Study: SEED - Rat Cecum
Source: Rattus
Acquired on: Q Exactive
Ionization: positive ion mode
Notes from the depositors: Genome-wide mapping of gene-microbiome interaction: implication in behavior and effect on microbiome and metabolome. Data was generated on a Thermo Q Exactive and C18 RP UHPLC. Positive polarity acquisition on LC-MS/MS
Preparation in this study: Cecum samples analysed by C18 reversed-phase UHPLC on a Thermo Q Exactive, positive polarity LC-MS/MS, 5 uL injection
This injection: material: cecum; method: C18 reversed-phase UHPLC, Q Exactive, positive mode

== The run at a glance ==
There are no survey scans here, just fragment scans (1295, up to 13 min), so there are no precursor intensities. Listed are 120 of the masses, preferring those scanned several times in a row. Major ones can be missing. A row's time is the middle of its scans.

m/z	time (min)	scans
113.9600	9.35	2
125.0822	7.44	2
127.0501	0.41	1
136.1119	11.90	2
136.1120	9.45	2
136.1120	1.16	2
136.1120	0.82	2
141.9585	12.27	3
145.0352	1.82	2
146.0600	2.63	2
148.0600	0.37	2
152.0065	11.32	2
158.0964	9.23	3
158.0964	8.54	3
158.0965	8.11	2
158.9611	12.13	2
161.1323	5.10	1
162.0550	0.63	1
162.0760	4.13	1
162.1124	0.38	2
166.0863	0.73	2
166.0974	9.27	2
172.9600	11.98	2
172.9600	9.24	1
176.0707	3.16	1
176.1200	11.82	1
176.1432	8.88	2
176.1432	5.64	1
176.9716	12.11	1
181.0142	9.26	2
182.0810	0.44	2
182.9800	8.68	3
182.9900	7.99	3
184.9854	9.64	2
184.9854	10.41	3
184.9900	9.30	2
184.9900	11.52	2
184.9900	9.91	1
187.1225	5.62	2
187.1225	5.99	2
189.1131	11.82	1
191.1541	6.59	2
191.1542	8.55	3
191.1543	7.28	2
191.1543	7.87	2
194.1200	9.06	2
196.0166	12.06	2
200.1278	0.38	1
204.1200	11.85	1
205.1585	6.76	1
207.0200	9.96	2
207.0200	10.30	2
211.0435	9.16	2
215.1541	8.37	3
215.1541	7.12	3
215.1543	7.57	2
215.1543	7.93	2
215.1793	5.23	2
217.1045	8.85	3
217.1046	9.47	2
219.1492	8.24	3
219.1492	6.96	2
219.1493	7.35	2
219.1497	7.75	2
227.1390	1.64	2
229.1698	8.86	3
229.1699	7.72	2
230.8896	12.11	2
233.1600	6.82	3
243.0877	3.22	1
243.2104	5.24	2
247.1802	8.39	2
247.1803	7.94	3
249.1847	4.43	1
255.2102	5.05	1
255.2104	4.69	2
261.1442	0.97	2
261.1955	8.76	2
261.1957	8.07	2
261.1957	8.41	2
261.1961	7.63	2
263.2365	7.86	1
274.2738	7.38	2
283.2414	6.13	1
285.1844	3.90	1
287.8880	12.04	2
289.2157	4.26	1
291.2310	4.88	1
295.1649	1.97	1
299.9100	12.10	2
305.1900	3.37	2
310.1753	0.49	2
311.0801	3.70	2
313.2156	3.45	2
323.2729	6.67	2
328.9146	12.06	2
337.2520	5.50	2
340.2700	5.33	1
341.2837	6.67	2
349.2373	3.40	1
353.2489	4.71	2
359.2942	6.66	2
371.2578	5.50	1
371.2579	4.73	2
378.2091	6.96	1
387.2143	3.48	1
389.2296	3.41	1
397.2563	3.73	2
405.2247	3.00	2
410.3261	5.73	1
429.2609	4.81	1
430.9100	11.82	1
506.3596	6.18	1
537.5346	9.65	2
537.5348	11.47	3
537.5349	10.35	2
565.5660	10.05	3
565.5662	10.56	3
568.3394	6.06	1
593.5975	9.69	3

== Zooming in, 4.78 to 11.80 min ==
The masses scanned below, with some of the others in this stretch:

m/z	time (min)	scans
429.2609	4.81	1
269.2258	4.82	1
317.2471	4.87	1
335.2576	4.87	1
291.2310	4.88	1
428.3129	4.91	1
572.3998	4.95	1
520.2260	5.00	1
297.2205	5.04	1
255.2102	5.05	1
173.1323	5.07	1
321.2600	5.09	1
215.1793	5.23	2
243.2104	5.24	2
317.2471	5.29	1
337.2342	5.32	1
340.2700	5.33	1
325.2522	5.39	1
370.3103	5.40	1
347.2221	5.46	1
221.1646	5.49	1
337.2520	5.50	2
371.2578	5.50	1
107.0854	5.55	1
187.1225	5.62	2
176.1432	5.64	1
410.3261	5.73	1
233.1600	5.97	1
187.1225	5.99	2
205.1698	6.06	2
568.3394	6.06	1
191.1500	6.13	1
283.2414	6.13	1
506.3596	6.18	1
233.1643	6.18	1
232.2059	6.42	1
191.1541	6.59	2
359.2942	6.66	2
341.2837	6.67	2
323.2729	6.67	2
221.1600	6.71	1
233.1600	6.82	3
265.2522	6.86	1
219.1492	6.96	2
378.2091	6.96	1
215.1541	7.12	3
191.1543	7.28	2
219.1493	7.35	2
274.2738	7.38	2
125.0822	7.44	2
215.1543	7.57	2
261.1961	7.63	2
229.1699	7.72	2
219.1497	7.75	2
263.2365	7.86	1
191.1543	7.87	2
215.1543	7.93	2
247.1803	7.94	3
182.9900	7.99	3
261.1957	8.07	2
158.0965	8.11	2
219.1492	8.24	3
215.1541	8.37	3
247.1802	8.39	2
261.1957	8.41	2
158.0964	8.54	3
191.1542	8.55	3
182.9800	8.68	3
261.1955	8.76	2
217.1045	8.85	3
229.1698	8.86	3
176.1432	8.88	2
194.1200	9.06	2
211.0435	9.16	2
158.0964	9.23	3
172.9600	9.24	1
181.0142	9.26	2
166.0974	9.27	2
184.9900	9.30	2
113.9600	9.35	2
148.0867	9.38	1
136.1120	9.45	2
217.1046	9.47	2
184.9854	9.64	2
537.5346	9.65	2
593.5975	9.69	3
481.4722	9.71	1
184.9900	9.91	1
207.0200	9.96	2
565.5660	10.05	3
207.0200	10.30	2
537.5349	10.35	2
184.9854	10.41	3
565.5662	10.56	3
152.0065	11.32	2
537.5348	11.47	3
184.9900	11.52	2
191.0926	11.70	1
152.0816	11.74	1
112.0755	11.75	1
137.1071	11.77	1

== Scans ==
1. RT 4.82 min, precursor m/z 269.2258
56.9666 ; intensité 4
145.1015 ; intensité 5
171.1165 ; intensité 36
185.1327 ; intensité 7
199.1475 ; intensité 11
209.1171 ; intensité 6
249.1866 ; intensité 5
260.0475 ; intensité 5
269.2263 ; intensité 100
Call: Composition C20H29+; not identified further. Estimated probability 0.92.
Annotated peaks:
  145.1015 C11H13+ loss of C9H16
  171.1165 C13H15+ loss of C7H14
  185.1327 C14H17+ loss of C6H12
  199.1475 C15H19+ loss of C5H10
  269.2263 C20H29+ (precursor)

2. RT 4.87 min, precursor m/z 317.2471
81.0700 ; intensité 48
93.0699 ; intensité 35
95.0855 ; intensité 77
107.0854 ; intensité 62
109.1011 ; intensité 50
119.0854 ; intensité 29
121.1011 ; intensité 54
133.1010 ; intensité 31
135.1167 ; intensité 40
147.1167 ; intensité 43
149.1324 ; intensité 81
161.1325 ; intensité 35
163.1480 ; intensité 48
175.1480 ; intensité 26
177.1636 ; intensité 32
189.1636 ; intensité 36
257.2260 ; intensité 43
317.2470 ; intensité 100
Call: Composition C21H33O2+; not identified further. Estimated probability 1.00.
Annotated peaks:
  81.0700 C6H9+
  93.0699 C7H9+
  95.0855 C7H11+
  107.0854 C8H11+
  109.1011 C8H13+
  119.0854 C9H11+ loss of C12H22O2
  121.1011 C9H13+ loss of C12H20O2
  133.1010 C10H13+ loss of C11H20O2
  135.1167 C10H15+ loss of C11H18O2
  147.1167 C11H15+ loss of C10H18O2
  149.1324 C11H17+ loss of C10H16O2
  161.1325 C12H17+ loss of C9H16O2
  163.1480 C12H19+ loss of C9H14O2
  175.1480 C13H19+ loss of C8H14O2
  177.1636 C13H21+ loss of C8H12O2
  189.1636 C14H21+ loss of C7H12O2
  257.2260 C19H29+ loss of C2H4O2
  317.2470 C21H33O2+ (precursor)

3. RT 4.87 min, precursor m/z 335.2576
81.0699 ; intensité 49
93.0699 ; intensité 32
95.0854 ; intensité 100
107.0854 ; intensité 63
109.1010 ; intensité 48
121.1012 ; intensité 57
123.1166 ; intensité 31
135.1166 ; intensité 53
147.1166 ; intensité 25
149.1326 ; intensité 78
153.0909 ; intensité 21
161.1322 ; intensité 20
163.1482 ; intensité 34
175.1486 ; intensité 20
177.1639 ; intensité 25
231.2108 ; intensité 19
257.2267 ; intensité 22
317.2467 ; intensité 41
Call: Composition C21H35O3+; not identified further. Estimated probability 1.00.
Annotated peaks:
  81.0699 C6H9+
  93.0699 C7H9+
  95.0854 C7H11+
  107.0854 C8H11+
  109.1010 C8H13+
  121.1012 C9H13+
  123.1166 C9H15+
  135.1166 C10H15+
  147.1166 C11H15+ loss of C10H20O3
  149.1326 C11H17+ loss of C10H18O3
  153.0909 C9H13O2+ loss of C12H22O
  161.1322 C12H17+ loss of C9H18O3
  163.1482 C12H19+ loss of C9H16O3
  175.1486 C13H19+ loss of C8H16O3
  177.1639 C13H21+ loss of C8H14O3
  231.2108 C17H27+ loss of C4H8O3
  257.2267 C19H29+ loss of C2H6O3
  317.2467 C21H33O2+ loss of H2O

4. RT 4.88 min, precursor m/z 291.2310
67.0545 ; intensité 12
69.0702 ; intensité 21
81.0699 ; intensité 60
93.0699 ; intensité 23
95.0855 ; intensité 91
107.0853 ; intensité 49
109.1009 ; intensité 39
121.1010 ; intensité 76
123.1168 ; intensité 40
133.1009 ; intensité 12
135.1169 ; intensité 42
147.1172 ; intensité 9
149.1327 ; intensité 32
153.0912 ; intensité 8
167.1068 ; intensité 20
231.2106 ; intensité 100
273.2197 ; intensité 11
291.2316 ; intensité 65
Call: Composition C19H31O2+; not identified further. Estimated probability 0.99.
Annotated peaks:
  67.0545 C5H7+
  69.0702 C5H9+
  81.0699 C6H9+
  93.0699 C7H9+ loss of C12H22O2
  95.0855 C7H11+ loss of C12H20O2
  107.0853 C8H11+ loss of C11H20O2
  109.1009 C8H13+ loss of C11H18O2
  121.1010 C9H13+ loss of C10H18O2
  123.1168 C9H15+ loss of C10H16O2
  133.1009 C10H13+ loss of C9H18O2
  135.1169 C10H15+ loss of C9H16O2
  147.1172 C11H15+ loss of C8H16O2
  149.1327 C11H17+ loss of C8H14O2
  153.0912 C9H13O2+ loss of C10H18
  167.1068 C10H15O2+ loss of C9H16
  231.2106 C17H27+ loss of C2H4O2
  291.2316 C19H31O2+ (precursor)
Candidates, with the chance of each:
  0.24 CC12CCC3C(CCC4CCCCC43C)C1CC(=O)OC2 as [M+H]+
  0.03 CC1(O)CCC2C(CCC3CCCCC32C)C1CCC(=O)O as [M+H-H2O]+
  0.73 not listed

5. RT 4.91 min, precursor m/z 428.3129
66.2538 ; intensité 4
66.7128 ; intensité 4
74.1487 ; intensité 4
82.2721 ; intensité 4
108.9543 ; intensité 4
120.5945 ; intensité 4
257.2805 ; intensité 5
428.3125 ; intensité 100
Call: Tentative composition C25H43NNaO3+. A better scan would help confirm this.

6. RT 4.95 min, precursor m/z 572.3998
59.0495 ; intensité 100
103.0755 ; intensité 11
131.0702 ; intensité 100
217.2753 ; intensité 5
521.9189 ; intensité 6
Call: Ion C27H58NO11+, likely [M+NH4]+ of C27H54O11; structure open. Estimated probability 0.98.
Annotated peaks:
  59.0495 C3H7O+
  103.0755 C5H11O2+
  131.0702 C6H11O3+
Candidates for C27H54O11 [M+NH4]+, with the chance of each:
  0.10 CC(O)COC(C)COC(C)COC(C)COC(C)COC(C)COC(C)COC(C)COC(C)C(=O)O (in silico)
  0.08 CC(O)COC(C)COC(C)COC(C)C(=O)OC(C)COC(C)COC(C)COC(C)COC(C)CO
  0.07 CC(O)COC(C)COC(C)COC(C)COC(C)COC(C)COC(C)COC(C)COCCC(=O)O
  0.75 not listed

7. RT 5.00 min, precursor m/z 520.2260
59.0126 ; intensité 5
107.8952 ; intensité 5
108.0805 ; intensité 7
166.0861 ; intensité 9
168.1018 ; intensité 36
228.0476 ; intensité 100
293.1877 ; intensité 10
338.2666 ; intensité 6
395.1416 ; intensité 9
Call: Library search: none. Candidate ion formulas, none certain: C29H34N3O4S+ 0.38. By mass alone: 108.0805 C7H10N+.

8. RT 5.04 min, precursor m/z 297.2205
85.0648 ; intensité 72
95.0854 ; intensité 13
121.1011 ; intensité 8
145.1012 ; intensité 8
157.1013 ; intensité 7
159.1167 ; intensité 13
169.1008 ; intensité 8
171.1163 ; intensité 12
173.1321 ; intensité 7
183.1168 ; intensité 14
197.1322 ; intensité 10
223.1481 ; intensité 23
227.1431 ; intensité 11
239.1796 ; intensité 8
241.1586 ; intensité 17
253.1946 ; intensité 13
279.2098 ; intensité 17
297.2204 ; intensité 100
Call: Composition C21H29O+; not identified further. Estimated probability 0.96.
Annotated peaks:
  85.0648 C5H9O+
  95.0854 C7H11+
  121.1011 C9H13+ loss of C12H16O
  145.1012 C11H13+ loss of C10H16O
  157.1013 C12H13+ loss of C9H16O
  159.1167 C12H15+ loss of C9H14O
  169.1008 C13H13+ loss of C8H16O
  171.1163 C13H15+ loss of C8H14O
  173.1321 C13H17+ loss of C8H12O
  183.1168 C14H15+ loss of C7H14O
  197.1322 C15H17+ loss of C6H12O
  223.1481 C17H19+ loss of C4H10O
  227.1431 C16H19O+ loss of C5H10
  239.1796 C18H23+ loss of C3H6O
  241.1586 C17H21O+ loss of C4H8
  253.1946 C19H25+ loss of C2H4O
  279.2098 C21H27+ loss of H2O
  297.2204 C21H29O+ (precursor)

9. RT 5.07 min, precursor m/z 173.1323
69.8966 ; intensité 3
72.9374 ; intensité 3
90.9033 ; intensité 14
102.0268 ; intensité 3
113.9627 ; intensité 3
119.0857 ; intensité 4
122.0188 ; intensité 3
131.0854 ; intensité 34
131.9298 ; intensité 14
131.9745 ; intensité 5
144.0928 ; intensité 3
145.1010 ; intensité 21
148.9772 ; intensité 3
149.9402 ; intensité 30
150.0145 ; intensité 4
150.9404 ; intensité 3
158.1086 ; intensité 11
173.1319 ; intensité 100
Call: Composition C13H17+; not identified further. Estimated probability 0.99.
Annotated peaks:
  119.0857 C9H11+ loss of C4H6
  131.0854 C10H11+ loss of C3H6
  144.0928 C11H12+•
  145.1010 C11H13+ loss of C2H4
  158.1086 C12H14+•
  173.1319 C13H17+ (precursor)

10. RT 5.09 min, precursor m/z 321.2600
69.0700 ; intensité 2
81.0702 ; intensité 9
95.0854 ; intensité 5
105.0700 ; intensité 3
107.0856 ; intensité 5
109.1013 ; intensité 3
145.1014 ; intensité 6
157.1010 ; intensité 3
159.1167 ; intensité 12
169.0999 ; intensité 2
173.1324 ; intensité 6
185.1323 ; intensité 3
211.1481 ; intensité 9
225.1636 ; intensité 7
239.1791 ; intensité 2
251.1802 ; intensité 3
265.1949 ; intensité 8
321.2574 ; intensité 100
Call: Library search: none. No formula scored well. By mass alone: 109.1013 C8H13+, 107.0856 C8H11+, 105.0700 C8H9+, 95.0854 C7H11+, 81.0702 C6H9+, 69.0700 C5H9+.

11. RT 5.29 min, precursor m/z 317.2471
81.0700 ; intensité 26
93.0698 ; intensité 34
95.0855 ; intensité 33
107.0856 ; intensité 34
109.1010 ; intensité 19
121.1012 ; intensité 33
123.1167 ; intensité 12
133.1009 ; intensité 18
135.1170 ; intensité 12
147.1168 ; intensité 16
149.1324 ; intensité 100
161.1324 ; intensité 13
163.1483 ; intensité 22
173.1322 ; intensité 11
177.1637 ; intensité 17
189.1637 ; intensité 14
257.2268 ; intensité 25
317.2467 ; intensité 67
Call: Composition C21H33O2+; not identified further. Estimated probability 1.00.
Annotated peaks:
  81.0700 C6H9+
  93.0698 C7H9+
  95.0855 C7H11+
  107.0856 C8H11+
  109.1010 C8H13+
  121.1012 C9H13+ loss of C12H20O2
  123.1167 C9H15+ loss of C12H18O2
  133.1009 C10H13+ loss of C11H20O2
  135.1170 C10H15+ loss of C11H18O2
  147.1168 C11H15+ loss of C10H18O2
  149.1324 C11H17+ loss of C10H16O2
  161.1324 C12H17+ loss of C9H16O2
  163.1483 C12H19+ loss of C9H14O2
  173.1322 C13H17+ loss of C8H16O2
  177.1637 C13H21+ loss of C8H12O2
  189.1637 C14H21+ loss of C7H12O2
  257.2268 C19H29+ loss of C2H4O2
  317.2467 C21H33O2+ (precursor)

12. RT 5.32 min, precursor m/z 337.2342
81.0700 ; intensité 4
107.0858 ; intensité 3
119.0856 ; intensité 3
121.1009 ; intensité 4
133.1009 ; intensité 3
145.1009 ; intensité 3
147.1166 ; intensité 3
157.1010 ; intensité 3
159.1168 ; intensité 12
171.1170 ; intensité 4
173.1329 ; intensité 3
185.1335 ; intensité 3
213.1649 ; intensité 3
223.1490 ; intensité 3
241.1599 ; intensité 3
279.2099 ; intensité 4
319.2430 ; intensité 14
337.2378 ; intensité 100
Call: Tentative composition C20H33O4+. Estimated probability 0.80.
Annotated peaks:
  81.0700 C6H9+
  107.0858 C8H11+
  119.0856 C9H11+
  121.1009 C9H13+
  133.1009 C10H13+
  145.1009 C11H13+ loss of C9H20O4
  147.1166 C11H15+ loss of C9H18O4
  157.1010 C12H13+
  159.1168 C12H15+ loss of C8H18O4
  171.1170 C13H15+
  173.1329 C13H17+ loss of C7H16O4
  337.2378 C20H33O4+ (precursor)

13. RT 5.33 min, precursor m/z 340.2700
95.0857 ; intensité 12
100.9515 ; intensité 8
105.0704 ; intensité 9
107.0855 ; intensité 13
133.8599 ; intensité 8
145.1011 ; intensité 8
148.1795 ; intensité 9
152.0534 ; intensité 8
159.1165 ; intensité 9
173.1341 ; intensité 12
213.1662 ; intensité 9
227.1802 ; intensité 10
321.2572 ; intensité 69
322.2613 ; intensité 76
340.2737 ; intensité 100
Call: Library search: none. No formula scored well. By mass alone: 107.0855 C8H11+, 95.0857 C7H11+.

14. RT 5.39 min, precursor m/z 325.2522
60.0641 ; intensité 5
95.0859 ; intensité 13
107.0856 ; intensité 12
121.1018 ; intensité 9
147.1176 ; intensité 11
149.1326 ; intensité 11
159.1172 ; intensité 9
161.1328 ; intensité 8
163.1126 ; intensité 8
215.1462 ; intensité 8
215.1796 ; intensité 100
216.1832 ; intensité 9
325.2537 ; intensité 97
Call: Composition C23H33O+; not identified further. Estimated probability 0.92.
Annotated peaks:
  95.0859 C7H11+
  107.0856 C8H11+
  121.1018 C9H13+
  147.1176 C11H15+ loss of C12H18O
  149.1326 C11H17+ loss of C12H16O
  159.1172 C12H15+ loss of C11H18O
  161.1328 C12H17+ loss of C11H16O
  163.1126 C11H15O+ loss of C12H18
  215.1796 C16H23+ loss of C7H10O
  325.2537 C23H33O+ (precursor)

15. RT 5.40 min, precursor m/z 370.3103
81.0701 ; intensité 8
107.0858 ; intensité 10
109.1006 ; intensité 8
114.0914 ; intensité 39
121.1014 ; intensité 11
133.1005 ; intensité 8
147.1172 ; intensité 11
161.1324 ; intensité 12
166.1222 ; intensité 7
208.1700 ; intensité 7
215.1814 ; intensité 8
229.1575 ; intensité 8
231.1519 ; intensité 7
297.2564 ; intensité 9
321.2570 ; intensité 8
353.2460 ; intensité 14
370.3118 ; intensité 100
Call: Tentative composition C25H40NO+. Estimated probability 0.74.
Annotated peaks:
  81.0701 C6H9+
  107.0858 C8H11+
  109.1006 C8H13+
  114.0914 C6H12NO+
  121.1014 C9H13+
  133.1005 C10H13+
  147.1172 C11H15+
  161.1324 C12H17+
  166.1222 C10H16NO+
  208.1700 C13H22NO+ loss of C12H18
  321.2570 C24H33+
  370.3118 C25H40NO+ (precursor)

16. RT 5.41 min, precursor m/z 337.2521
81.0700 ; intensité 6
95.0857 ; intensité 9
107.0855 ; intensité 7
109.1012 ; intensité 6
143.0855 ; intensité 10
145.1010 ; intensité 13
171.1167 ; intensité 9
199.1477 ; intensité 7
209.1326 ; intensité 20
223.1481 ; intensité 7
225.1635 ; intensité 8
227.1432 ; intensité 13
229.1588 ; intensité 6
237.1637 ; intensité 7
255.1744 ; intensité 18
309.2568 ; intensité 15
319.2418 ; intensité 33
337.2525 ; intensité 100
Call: Composition C24H33O+; not identified further. Estimated probability 0.90.
Annotated peaks:
  81.0700 C6H9+
  95.0857 C7H11+
  107.0855 C8H11+
  109.1012 C8H13+
  143.0855 C11H11+ loss of C13H22O
  145.1010 C11H13+ loss of C13H20O
  171.1167 C13H15+ loss of C11H18O
  199.1477 C15H19+ loss of C9H14O
  209.1326 C16H17+ loss of C8H16O
  223.1481 C17H19+ loss of C7H14O
  225.1635 C17H21+ loss of C7H12O
  227.1432 C16H19O+ loss of C8H14
  229.1588 C16H21O+ loss of C8H12
  237.1637 C18H21+ loss of C6H12O
  255.1744 C18H23O+ loss of C6H10
  309.2568 C23H33+ loss of CO
  319.2418 C24H31+ loss of H2O
  337.2525 C24H33O+ (precursor)

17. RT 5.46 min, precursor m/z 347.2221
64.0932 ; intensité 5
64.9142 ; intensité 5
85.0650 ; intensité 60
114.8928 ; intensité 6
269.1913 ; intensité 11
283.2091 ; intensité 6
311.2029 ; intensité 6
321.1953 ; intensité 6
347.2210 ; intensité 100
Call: Composition C21H31O4+; not identified further. A better scan would help confirm this. Estimated probability 0.90.
Annotated peaks:
  85.0650 C5H9O+
  347.2210 C21H31O4+ (precursor)

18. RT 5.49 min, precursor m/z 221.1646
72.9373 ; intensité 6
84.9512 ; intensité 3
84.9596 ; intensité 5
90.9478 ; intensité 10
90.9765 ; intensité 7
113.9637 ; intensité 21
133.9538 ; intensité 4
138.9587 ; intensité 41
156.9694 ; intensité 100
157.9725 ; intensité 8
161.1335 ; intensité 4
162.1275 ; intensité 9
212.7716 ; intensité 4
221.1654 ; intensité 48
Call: Likely inorganic or metal-containing ion. Estimated probability 0.80.

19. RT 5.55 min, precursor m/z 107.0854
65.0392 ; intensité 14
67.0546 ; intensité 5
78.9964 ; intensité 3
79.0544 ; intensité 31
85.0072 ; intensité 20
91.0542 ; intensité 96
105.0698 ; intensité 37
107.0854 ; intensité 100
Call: Composition C8H11+; not identified further. Estimated probability 1.00.
Annotated peaks:
  65.0392 C5H5+ loss of C3H6
  67.0546 C5H7+ loss of C3H4
  79.0544 C6H7+ loss of C2H4
  91.0542 C7H7+ loss of CH4
  107.0854 C8H11+ (precursor)

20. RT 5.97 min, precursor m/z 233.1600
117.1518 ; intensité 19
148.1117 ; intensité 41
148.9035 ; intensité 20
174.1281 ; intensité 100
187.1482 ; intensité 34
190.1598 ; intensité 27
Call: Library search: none. No formula scored well.

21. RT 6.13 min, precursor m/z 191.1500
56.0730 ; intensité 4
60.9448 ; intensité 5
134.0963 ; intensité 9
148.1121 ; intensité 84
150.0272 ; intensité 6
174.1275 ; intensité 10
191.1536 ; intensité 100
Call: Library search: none. No formula scored well.

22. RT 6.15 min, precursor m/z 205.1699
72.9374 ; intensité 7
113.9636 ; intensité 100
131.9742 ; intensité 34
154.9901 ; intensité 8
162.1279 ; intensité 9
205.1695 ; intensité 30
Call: Tentative composition C13H21N2+. The call may need more than this one scan. Some main peaks are unassigned, so the spectrum may be mixed.

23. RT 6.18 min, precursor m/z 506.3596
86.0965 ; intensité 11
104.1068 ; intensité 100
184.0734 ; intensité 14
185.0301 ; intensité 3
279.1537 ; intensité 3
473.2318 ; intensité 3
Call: Likely the lipid LPC O-18:2 (C26H52NO6P, [M+H]+). Estimated probability 0.76.
Annotated peaks:
  86.0965 C5H12N+
  104.1068 C5H14NO+
  184.0734 C5H15NO4P+

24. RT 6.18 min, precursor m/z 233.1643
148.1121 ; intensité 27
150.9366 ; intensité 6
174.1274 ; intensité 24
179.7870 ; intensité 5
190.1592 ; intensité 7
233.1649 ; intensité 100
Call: Ion C14H21N2O+, likely [M+H]+ of C14H20N2O; structure open. Estimated probability 0.89.
Annotated peaks:
  148.1121 C10H14N+ loss of C4H7NO
  174.1274 C12H16N+ loss of C2H5NO
  190.1592 C13H20N+ loss of HNCO
  233.1649 C14H21N2O+ (precursor)

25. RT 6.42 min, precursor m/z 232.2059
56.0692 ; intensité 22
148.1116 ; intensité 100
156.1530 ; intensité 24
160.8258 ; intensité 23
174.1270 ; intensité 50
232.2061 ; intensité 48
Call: Ion C16H26N+, likely [M+H]+ of C16H25N; structure open. Estimated probability 0.86.
Annotated peaks:
  148.1116 C10H14N+ loss of C6H12
  174.1270 C12H16N+ loss of C4H10
  232.2061 C16H26N+ (precursor)

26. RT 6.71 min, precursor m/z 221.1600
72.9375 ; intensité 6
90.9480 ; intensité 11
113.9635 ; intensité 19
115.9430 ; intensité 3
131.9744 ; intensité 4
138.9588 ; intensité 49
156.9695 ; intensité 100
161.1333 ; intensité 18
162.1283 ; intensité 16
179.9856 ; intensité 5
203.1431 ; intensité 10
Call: Likely inorganic or metal-containing ion. Estimated probability 0.80.

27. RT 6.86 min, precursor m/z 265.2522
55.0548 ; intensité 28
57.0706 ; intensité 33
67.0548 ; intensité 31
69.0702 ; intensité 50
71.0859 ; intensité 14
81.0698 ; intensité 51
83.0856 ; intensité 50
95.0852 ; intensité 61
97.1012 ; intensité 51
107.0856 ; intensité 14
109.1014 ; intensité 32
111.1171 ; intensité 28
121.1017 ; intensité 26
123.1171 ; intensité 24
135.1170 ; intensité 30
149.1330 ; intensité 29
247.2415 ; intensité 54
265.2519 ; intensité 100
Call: Ion C18H33O+, likely [M+H-H2O]+ of C18H34O2; structure open. Estimated probability 0.80.
Annotated peaks:
  55.0548 C4H7+
  57.0706 C4H9+
  67.0548 C5H7+ loss of C13H26O
  69.0702 C5H9+ loss of C13H24O
  71.0859 C5H11+ loss of C13H22O
  81.0698 C6H9+ loss of C12H24O
  83.0856 C6H11+ loss of C12H22O
  95.0852 C7H11+ loss of C11H22O
  97.1012 C7H13+ loss of C11H20O
  107.0856 C8H11+ loss of C10H22O
  109.1014 C8H13+ loss of C10H20O
  111.1171 C8H15+ loss of C10H18O
  121.1017 C9H13+ loss of C9H20O
  123.1171 C9H15+ loss of C9H18O
  135.1170 C10H15+ loss of C8H18O
  149.1330 C11H17+ loss of C7H16O
  247.2415 C18H31+ loss of H2O
  265.2519 C18H33O+ (precursor)

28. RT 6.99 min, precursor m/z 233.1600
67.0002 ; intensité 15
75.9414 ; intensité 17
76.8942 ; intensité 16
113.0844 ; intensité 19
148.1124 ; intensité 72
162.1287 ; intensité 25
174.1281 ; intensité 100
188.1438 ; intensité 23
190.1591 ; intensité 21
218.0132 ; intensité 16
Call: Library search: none. No formula scored well.

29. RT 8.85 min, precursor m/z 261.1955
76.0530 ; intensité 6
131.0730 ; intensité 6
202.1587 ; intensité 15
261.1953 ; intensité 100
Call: Ion C16H25N2O+, likely [M+H]+ of C16H24N2O; structure open. Estimated probability 0.91.
Annotated peaks:
  131.0730 C9H9N+•
  202.1587 C14H20N+ loss of C2H5NO
  261.1953 C16H25N2O+ (precursor)

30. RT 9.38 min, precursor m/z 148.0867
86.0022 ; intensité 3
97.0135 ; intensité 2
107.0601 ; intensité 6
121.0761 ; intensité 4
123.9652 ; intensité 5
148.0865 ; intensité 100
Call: Composition C8H10N3+; not identified further. Estimated probability 0.99.
Annotated peaks:
  107.0601 C6H7N2+ loss of C2H3N
  121.0761 C7H9N2+ loss of HCN
  148.0865 C8H10N3+ (precursor)

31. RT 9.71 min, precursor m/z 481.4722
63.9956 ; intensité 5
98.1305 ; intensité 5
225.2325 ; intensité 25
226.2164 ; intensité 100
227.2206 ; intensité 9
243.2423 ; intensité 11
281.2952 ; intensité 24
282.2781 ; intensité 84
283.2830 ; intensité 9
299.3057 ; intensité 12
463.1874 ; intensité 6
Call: Ion C30H61N2O2+, likely [M+H]+ of C30H60N2O2; structure open. Estimated probability 0.97.
Annotated peaks:
  225.2325 C14H29N2+
  226.2164 C14H28NO+
  243.2423 C14H31N2O+
  281.2952 C18H37N2+
  282.2781 C18H36NO+ loss of C12H25NO
  299.3057 C18H39N2O+ loss of C12H22O
Candidates for C30H60N2O2 [M+H]+, with the chance of each:
  0.18 CCCCCCCCCCCCCCCC(=O)NCCNC(=O)CCCCCCCCCCC (in silico)
  0.82 not listed

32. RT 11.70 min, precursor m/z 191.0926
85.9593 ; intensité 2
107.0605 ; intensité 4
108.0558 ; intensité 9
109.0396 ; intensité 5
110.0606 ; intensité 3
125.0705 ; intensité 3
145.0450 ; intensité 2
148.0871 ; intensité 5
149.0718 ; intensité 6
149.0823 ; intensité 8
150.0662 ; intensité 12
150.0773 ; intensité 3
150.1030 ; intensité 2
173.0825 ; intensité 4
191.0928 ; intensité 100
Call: Composition C9H11N4O+; not identified further. Estimated probability 1.00.
Annotated peaks:
  107.0605 C6H7N2+ loss of C3H4N2O
  108.0558 C5H6N3+ loss of C4H5NO
  109.0396 C5H5N2O+ loss of C4H6N2
  125.0705 C6H9N2O+ loss of C3H2N2
  148.0871 C8H10N3+ loss of HNCO
  149.0718 C8H9N2O+ loss of CH2N2
  149.0823 C7H9N4+ loss of C2H2O
  150.0662 C7H8N3O+ loss of C2H3N
  173.0825 C9H9N4+ loss of H2O
  191.0928 C9H11N4O+ (precursor)

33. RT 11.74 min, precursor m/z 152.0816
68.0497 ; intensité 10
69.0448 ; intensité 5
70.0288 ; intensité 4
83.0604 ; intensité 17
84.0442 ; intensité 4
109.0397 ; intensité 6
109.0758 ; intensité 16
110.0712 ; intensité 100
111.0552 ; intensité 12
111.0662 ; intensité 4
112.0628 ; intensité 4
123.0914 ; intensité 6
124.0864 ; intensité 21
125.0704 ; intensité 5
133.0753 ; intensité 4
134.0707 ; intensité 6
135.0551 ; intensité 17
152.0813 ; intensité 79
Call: Composition C7H10N3O+; not identified further. Estimated probability 1.00.
Annotated peaks:
  68.0497 C4H6N+ loss of C3H4N2O
  69.0448 C3H5N2+ loss of C4H5NO
  70.0288 C3H4NO+ loss of C4H6N2
  83.0604 C4H7N2+ loss of C3H3NO
  84.0442 C4H6NO+ loss of C3H4N2
  109.0397 C5H5N2O+ loss of C2H5N
  109.0758 C6H9N2+ loss of HNCO
  110.0712 C5H8N3+ loss of C2H2O
  111.0552 C5H7N2O+ loss of C2H3N
  124.0864 C6H10N3+ loss of CO
  125.0704 C6H9N2O+ loss of HCN
  134.0707 C7H8N3+ loss of H2O
  135.0551 C7H7N2O+ loss of NH3
  152.0813 C7H10N3O+ (precursor)

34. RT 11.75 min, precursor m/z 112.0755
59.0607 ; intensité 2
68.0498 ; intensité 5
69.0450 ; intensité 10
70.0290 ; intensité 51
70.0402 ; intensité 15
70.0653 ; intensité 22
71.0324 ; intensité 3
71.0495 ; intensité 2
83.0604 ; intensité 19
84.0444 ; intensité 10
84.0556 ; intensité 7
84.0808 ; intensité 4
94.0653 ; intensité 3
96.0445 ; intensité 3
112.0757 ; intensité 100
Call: Ion C6H10NO+, likely [M+H]+ of C6H9NO; structure open. Estimated probability 0.96.
Annotated peaks:
  68.0498 C4H6N+ loss of C2H4O
  70.0290 C3H4NO+ loss of C3H6
  70.0653 C4H8N+ loss of C2H2O
  71.0495 C4H7O+ loss of C2H3N
  84.0444 C4H6NO+ loss of C2H4
  84.0808 C5H10N+ loss of CO
  94.0653 C6H8N+ loss of H2O
  96.0445 C5H6NO+ loss of CH4
  112.0757 C6H10NO+ (precursor)
Candidates for C6H9NO [M+H]+, with the chance of each:
  0.08 N-Vinyl-2-pyrrolidone, C=CN1CCCC1=O
  0.05 2-methyl-3,5-dihydro-2H-pyridin-4-one, CC1CC(=O)CC=N1
  0.04 Cc1nc(C)c(C)o1
  0.03 4-[(E)-prop-1-enyl]azetidin-2-one, CC=CC1CC(=O)N1
  0.80 not listed

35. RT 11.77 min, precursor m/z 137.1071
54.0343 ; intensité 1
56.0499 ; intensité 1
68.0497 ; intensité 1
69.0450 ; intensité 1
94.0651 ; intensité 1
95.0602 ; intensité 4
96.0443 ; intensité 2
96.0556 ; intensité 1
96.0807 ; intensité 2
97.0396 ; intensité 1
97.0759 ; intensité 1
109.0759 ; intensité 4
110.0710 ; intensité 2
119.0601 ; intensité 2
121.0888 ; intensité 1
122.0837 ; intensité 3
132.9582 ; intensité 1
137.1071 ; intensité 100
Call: Composition C8H13N2+; not identified further. Estimated probability 1.00. Class: Diazines.
Annotated peaks:
  54.0343 C3H4N+ loss of C5H9N
  56.0499 C3H6N+ loss of C5H7N
  68.0497 C4H6N+ loss of C4H7N
  69.0450 C3H5N2+ loss of C5H8
  94.0651 C6H8N+ loss of C2H5N
  95.0602 C5H7N2+ loss of C3H6
  96.0807 C6H10N+ loss of C2H3N
  97.0759 C5H9N2+ loss of C3H4
  109.0759 C6H9N2+ loss of C2H4
  121.0888 C8H11N+•
  122.0837 C7H10N2+•
  137.1071 C8H13N2+ (precursor)

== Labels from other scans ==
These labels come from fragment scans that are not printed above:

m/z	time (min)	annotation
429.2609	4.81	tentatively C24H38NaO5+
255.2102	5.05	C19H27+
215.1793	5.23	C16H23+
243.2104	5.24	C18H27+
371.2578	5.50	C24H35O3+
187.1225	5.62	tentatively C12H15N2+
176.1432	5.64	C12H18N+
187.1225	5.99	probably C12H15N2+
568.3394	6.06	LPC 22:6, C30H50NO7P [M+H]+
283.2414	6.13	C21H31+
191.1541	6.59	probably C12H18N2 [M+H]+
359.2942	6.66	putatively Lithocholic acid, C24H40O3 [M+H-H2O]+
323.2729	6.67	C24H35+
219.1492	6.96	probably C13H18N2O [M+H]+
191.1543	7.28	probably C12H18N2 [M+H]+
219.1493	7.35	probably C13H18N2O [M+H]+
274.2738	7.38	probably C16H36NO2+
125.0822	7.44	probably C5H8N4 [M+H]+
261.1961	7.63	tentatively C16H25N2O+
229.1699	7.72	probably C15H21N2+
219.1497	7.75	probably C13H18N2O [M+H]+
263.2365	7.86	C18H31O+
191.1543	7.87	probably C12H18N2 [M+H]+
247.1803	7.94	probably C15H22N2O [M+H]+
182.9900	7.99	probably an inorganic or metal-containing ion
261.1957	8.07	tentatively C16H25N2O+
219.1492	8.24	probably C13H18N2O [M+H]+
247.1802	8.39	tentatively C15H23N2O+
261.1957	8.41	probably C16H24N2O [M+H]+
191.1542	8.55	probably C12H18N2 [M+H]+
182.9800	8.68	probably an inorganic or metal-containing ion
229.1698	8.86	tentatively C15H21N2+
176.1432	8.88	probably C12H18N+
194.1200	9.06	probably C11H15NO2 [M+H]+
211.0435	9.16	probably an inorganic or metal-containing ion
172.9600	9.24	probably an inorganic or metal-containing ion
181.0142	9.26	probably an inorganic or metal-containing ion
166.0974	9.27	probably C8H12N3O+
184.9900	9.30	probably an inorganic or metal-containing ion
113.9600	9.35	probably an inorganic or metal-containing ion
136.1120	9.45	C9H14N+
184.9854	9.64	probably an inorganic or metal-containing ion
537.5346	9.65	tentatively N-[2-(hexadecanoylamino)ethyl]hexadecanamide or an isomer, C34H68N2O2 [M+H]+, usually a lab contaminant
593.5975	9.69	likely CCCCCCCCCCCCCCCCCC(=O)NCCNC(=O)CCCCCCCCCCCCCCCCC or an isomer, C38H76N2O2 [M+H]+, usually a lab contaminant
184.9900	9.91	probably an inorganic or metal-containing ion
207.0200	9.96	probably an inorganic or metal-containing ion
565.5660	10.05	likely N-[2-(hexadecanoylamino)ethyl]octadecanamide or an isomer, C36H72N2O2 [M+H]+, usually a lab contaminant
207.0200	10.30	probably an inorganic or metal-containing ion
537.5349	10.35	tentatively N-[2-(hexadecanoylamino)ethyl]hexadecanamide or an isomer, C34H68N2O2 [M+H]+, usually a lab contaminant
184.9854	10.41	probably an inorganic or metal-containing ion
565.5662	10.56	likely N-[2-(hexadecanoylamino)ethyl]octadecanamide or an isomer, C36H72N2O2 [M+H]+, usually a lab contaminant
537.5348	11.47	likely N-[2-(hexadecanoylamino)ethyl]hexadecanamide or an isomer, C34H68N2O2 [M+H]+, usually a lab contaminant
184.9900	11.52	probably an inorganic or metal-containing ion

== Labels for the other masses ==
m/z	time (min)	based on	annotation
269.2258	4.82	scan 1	C20H29+
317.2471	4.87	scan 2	C21H33O2+
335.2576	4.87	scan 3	C21H35O3+
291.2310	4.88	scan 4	C19H31O2+
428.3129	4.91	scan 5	tentatively C25H43NNaO3+
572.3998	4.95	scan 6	probably C27H54O11 [M+NH4]+
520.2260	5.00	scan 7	unknown
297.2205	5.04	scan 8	C21H29O+
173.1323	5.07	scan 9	C13H17+
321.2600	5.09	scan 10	unknown
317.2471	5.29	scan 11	C21H33O2+
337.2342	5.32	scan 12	tentatively C20H33O4+
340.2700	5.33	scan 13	unknown
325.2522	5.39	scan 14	C23H33O+
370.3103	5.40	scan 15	tentatively C25H40NO+
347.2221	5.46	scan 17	probably C21H31O4+
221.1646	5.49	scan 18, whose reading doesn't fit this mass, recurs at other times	unknown (perhaps background, or a peak's tail)
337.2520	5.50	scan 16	C24H33O+
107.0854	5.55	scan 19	C8H11+
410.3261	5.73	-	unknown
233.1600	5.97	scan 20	unknown
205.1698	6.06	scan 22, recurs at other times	tentatively C13H21N2+ (the spectrum may be mixed) (perhaps background, or a peak's tail)
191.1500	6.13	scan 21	unknown
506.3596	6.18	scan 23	likely LPC O-18:2, C26H52NO6P [M+H]+
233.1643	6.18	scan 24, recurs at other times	probably C14H20N2O [M+H]+ (perhaps background, or a peak's tail)
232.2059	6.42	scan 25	probably C16H25N [M+H]+
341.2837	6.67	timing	probably [M+H-2H2O]+ of the molecule that gives 359.2942 (putatively Lithocholic acid)
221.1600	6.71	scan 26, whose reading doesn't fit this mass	unknown
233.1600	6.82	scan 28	unknown
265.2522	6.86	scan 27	probably C18H34O2 [M+H-H2O]+
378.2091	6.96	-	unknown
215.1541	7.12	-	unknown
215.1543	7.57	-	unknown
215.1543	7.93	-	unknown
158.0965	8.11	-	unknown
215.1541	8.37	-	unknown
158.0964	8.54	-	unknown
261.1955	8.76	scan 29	probably C16H24N2O [M+H]+
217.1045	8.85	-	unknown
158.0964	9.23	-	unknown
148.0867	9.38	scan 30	C8H10N3+
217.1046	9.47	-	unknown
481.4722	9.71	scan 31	probably C30H60N2O2 [M+H]+
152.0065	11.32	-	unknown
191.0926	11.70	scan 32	C9H11N4O+
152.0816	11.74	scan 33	C7H10N3O+
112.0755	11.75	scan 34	probably C6H9NO [M+H]+
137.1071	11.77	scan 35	C8H13N2+

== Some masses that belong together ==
- At 6.66 min, 2 masses probably come from one molecule, putatively Lithocholic acid (C24H40O3): 359.2942 [M+H-H2O]+ and 341.2837 [M+H-2H2O]+.